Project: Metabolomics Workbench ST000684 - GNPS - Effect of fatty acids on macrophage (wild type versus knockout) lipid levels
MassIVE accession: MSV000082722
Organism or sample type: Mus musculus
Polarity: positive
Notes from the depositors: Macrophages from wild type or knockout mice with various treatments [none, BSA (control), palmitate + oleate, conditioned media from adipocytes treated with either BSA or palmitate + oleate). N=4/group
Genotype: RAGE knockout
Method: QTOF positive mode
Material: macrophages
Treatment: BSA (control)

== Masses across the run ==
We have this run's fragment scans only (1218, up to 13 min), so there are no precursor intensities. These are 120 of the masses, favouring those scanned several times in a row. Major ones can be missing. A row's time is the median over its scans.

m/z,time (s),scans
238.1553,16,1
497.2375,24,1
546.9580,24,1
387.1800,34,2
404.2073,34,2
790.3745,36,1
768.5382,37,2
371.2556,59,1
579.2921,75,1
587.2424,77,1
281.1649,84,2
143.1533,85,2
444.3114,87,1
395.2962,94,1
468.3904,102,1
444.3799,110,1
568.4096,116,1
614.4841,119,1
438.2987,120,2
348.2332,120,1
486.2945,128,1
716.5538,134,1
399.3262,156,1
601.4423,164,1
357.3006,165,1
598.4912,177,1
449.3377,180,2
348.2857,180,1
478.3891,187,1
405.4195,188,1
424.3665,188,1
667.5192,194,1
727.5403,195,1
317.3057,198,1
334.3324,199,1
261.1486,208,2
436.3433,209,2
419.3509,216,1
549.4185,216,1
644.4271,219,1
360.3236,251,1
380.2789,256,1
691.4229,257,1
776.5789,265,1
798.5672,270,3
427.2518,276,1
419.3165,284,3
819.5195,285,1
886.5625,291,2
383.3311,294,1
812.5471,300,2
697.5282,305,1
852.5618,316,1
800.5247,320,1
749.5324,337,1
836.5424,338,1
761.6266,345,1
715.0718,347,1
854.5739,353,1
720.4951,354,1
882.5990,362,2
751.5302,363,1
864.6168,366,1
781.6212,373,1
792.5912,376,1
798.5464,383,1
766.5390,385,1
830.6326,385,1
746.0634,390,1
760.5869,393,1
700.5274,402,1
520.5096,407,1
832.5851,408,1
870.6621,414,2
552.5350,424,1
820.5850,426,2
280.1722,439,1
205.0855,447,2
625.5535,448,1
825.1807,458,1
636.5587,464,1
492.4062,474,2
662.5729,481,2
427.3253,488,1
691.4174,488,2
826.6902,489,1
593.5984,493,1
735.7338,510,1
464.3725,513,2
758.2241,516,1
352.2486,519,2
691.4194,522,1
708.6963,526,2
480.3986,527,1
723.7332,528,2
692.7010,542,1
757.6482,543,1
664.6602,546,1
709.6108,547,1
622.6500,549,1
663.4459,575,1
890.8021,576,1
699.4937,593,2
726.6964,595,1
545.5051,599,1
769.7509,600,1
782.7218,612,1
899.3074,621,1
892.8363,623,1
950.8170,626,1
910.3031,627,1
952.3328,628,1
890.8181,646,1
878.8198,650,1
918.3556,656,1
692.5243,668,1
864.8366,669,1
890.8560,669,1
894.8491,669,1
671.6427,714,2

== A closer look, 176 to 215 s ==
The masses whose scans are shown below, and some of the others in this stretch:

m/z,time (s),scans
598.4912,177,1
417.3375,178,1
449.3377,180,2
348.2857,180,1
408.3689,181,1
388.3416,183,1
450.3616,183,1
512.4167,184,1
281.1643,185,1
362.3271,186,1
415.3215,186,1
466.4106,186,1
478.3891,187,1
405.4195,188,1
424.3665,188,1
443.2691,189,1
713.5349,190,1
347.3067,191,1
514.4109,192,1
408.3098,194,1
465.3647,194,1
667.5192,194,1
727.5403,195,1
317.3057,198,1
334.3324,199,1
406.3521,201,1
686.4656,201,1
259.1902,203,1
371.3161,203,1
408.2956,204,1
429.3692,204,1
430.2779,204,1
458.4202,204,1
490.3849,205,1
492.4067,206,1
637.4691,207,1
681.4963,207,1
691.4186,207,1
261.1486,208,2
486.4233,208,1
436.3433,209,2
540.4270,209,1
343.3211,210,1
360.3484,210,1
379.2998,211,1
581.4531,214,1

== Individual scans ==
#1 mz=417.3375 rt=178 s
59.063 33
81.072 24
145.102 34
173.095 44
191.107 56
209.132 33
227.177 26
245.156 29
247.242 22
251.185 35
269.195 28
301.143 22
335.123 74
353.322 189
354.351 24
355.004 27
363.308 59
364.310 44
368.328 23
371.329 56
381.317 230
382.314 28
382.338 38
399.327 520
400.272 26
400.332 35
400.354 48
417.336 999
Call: Ion formula C27H45O3+; adduct and structure open. Class: Steroids and steroid derivatives.
Fragment ions: 145.102 C11H13+; 173.095 C12H13O+; 191.107 C12H15O2+; 209.132 C16H17+; 247.242 C18H31+; 353.322 C26H41+ (loss of CH2O2 + H2O); 371.329 C26H43O+ (loss of CH2O2); 381.317 C27H41O+ (loss of 2 H2O); 399.327 C27H43O2+ (loss of H2O); 417.336 C27H45O3+ (precursor)

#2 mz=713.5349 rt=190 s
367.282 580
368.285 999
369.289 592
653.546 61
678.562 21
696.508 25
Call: Formula candidates: C39H73N2O9+, score 0.12.

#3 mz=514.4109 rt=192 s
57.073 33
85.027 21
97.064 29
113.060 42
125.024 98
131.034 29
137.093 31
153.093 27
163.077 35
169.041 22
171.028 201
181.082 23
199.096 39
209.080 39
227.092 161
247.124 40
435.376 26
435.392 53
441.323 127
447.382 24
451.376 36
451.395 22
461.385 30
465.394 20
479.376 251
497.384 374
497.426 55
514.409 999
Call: C29H56NO6+; most likely C29H52O6 as [M+NH4]+. No structure assigned.
Fragment ions: 85.027 C4H5O2+; 113.060 C6H9O2+; 125.024 C6H5O3+; 131.034 C5H7O4+; 171.028 C7H7O5+; 199.096 C10H15O4+; 209.080 C11H13O4+; 227.092 C11H15O5+; 441.323 C25H45O6+ (loss of C4H11N); 451.376 C28H51O4+ (loss of CH5NO2); 461.385 C26H53O6+ (loss of C3H3N); 479.376 C29H51O5+ (loss of H2O + NH3); 497.384 C29H53O6+ (loss of NH3); 514.409 C29H56NO6+ (precursor)

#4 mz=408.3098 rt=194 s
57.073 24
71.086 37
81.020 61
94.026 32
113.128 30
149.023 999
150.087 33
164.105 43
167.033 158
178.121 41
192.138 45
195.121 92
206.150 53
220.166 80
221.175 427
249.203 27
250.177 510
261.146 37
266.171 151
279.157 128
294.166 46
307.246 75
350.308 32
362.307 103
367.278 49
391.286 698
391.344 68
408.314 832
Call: C24H42NO4+; most likely C24H38O4 as [M+NH4]+. No structure assigned. Class: Benzene and substituted derivatives.
Fragment ions: 149.023 C8H5O3+; 167.033 C8H7O4+; 192.138 C12H18NO+; 221.175 C11H25O4+; 279.157 C16H23O4+; 362.307 C23H40NO2+ (loss of CH2O2); 391.286 C24H39O4+ (loss of NH3); 408.314 C24H42NO4+ (precursor)

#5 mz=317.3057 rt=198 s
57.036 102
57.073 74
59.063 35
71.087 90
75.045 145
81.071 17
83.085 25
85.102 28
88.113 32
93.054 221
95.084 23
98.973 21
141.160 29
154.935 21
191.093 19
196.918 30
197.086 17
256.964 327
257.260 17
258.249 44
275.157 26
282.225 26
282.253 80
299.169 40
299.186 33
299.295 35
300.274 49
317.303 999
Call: Ion formula C19H41O3+; adduct and structure open.

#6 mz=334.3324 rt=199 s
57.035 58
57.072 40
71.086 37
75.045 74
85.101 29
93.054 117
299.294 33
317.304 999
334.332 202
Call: Tentatively the lipid MG O-16:0 (C19H40O3, [M+NH4]+).
Fragment ions: 75.045 C3H7O2+; 93.054 C3H9O3+; 317.304 C19H41O3+ (loss of NH3); 334.332 C19H44NO3+ (precursor)

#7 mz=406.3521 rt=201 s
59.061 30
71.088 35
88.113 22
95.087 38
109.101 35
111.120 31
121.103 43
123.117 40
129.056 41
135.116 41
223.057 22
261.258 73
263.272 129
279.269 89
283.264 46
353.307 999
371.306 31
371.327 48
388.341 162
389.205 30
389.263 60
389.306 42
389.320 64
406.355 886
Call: Ion formula probably C22H48NO5+. Another ion of the same compound would help confirm this.
Fragment ions: 129.056 C6H9O3+; 261.258 C19H33+; 263.272 C19H35+; 279.269 C19H35O+; 353.307 C22H41O3+ (loss of 2 H2O + NH3); 388.341 C22H46NO4+ (loss of H2O); 406.355 C22H48NO5+ (precursor)

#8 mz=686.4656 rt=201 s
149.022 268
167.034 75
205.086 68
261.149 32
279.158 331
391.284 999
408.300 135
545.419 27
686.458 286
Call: Ion formula probably C40H64NO8+. Another ion of the same compound would help confirm this.
Fragment ions: 149.022 C8H5O3+; 167.034 C8H7O4+; 205.086 C12H13O3+; 279.158 C16H23O4+; 391.284 C24H39O4+; 408.300 C28H40O2+•; 686.458 C40H64NO8+ (precursor)

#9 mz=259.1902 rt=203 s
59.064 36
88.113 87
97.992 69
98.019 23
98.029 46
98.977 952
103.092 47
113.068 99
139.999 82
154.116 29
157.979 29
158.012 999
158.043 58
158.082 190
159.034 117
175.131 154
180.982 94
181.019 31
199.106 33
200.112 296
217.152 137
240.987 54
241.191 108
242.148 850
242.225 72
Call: Small ions: 88.113 C5H14N+.

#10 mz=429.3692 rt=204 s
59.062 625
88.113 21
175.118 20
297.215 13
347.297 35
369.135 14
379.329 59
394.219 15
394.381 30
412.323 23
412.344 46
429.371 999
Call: Ion formula C24H49N2O4+; adduct and structure open. Another ion of the same compound would help confirm this.

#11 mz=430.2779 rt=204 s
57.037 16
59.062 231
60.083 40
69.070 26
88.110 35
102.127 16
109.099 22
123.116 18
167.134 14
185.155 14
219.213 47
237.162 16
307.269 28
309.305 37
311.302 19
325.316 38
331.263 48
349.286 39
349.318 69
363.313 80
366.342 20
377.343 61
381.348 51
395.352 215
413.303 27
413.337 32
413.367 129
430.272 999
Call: Small ions: 123.116 C9H15+, 102.127 C6H16N+, 69.070 C5H9+.

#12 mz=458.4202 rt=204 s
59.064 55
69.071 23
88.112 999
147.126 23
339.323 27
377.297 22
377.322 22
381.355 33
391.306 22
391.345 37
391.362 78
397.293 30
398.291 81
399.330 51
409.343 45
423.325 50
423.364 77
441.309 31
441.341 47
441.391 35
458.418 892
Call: Small ions: 88.112 C5H14N+. Formula candidates: C27H56NO4+, score 0.42.

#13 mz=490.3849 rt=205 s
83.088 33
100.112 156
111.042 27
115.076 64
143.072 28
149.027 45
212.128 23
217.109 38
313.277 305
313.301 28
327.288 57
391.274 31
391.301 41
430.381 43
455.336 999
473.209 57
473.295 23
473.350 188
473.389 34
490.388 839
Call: Small ions: 115.076 C6H11O2+, 100.112 C6H14N+.

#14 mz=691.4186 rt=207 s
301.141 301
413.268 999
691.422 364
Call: Ion formula probably C40H60NaO8+. A better scan would help confirm this.

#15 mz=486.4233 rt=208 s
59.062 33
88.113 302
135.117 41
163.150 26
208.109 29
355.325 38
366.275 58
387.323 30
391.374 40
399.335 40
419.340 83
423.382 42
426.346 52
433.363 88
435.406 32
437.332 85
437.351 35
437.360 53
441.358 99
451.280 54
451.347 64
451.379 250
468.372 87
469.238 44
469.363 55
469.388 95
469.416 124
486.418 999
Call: Small ions: 135.117 C10H15+, 88.113 C5H14N+.

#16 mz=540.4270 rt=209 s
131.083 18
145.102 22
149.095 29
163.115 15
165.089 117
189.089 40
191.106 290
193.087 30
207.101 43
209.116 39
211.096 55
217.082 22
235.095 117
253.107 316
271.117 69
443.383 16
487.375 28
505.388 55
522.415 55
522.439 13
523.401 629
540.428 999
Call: Ion formula probably C31H58NO6+.
Fragment ions: 191.106 C12H15O2+; 193.087 C11H13O3+; 207.101 C12H15O3+; 209.116 C12H17O3+; 211.096 C11H15O4+; 235.095 C13H15O4+; 253.107 C13H17O5+; 271.117 C13H19O6+; 505.388 C31H53O5+ (loss of H2O + NH3); 522.415 C31H56NO5+ (loss of H2O); 523.401 C31H55O6+ (loss of NH3); 540.428 C31H58NO6+ (precursor)

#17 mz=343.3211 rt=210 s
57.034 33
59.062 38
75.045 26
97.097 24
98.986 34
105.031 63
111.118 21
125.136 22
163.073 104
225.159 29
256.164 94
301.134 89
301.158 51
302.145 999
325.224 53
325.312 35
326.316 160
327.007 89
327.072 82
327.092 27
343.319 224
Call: Ion formula C21H43O3+; adduct and structure open. Much of the strong signal is not assigned to this ion.

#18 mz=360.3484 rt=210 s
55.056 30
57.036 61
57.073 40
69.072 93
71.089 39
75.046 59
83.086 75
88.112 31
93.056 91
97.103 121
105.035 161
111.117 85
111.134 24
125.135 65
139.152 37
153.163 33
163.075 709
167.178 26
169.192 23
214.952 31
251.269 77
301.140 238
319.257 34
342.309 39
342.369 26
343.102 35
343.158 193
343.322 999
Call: Ion formula probably C21H46NO3+. Another ion of the same compound would help confirm this.

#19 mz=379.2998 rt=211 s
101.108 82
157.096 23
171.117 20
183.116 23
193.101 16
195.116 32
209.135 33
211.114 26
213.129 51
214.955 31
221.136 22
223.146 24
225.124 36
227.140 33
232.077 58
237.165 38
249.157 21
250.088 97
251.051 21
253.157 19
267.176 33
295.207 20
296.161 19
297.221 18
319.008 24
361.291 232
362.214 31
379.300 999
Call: Ion formula probably C27H39O+.

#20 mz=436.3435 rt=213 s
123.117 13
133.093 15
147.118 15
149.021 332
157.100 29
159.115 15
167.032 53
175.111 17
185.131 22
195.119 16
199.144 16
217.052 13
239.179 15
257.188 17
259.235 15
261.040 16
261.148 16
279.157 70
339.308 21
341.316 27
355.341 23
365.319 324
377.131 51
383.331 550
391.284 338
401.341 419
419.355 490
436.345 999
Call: Ion formula C26H46NO4+; adduct and structure open. A better scan would help confirm this. Much of the strong signal is not assigned to this ion.

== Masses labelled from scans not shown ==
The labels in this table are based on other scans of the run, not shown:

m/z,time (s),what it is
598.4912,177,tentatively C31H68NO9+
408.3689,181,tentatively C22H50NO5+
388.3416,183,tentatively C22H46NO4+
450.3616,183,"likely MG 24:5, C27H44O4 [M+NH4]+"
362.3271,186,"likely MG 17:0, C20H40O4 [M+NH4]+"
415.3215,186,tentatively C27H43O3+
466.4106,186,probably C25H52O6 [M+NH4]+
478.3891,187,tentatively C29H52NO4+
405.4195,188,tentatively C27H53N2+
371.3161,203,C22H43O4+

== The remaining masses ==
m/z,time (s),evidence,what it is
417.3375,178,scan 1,C27H45O3+
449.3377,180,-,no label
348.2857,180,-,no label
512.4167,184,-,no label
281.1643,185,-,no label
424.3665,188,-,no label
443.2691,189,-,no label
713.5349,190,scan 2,no label
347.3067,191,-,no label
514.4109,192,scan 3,probably C29H52O6 [M+NH4]+
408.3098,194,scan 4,probably C24H38O4 [M+NH4]+
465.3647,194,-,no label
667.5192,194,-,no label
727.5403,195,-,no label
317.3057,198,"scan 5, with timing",probably [M+H]+ of the molecule that gives 334.3324 (tentatively MG O-16:0)
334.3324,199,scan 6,"tentatively MG O-16:0, C19H40O3 [M+NH4]+"
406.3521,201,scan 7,tentatively C22H48NO5+
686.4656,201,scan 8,tentatively C40H64NO8+
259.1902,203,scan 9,no label
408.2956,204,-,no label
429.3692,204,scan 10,probably C24H49N2O4+
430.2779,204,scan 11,no label
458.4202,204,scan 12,no label
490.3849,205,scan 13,no label
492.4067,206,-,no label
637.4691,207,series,"likely an ethoxylated polymer, in a series 44.026 Da apart in neutral mass"
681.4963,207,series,"likely an ethoxylated polymer, in a series 44.026 Da apart in neutral mass"
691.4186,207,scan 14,tentatively C40H60NaO8+
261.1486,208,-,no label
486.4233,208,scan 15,no label
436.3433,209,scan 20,probably C26H46NO4+ (the spectrum may be mixed)
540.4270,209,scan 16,tentatively C31H58NO6+
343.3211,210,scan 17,probably C21H43O3+ (the spectrum may be mixed)
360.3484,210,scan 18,tentatively C21H46NO3+
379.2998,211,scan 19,tentatively C27H39O+
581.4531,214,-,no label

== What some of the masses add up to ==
- At 199 s, 2 masses probably come from one molecule, tentatively MG O-16:0 (C19H40O3): 334.3324 [M+NH4]+ and 317.3057 [M+H]+.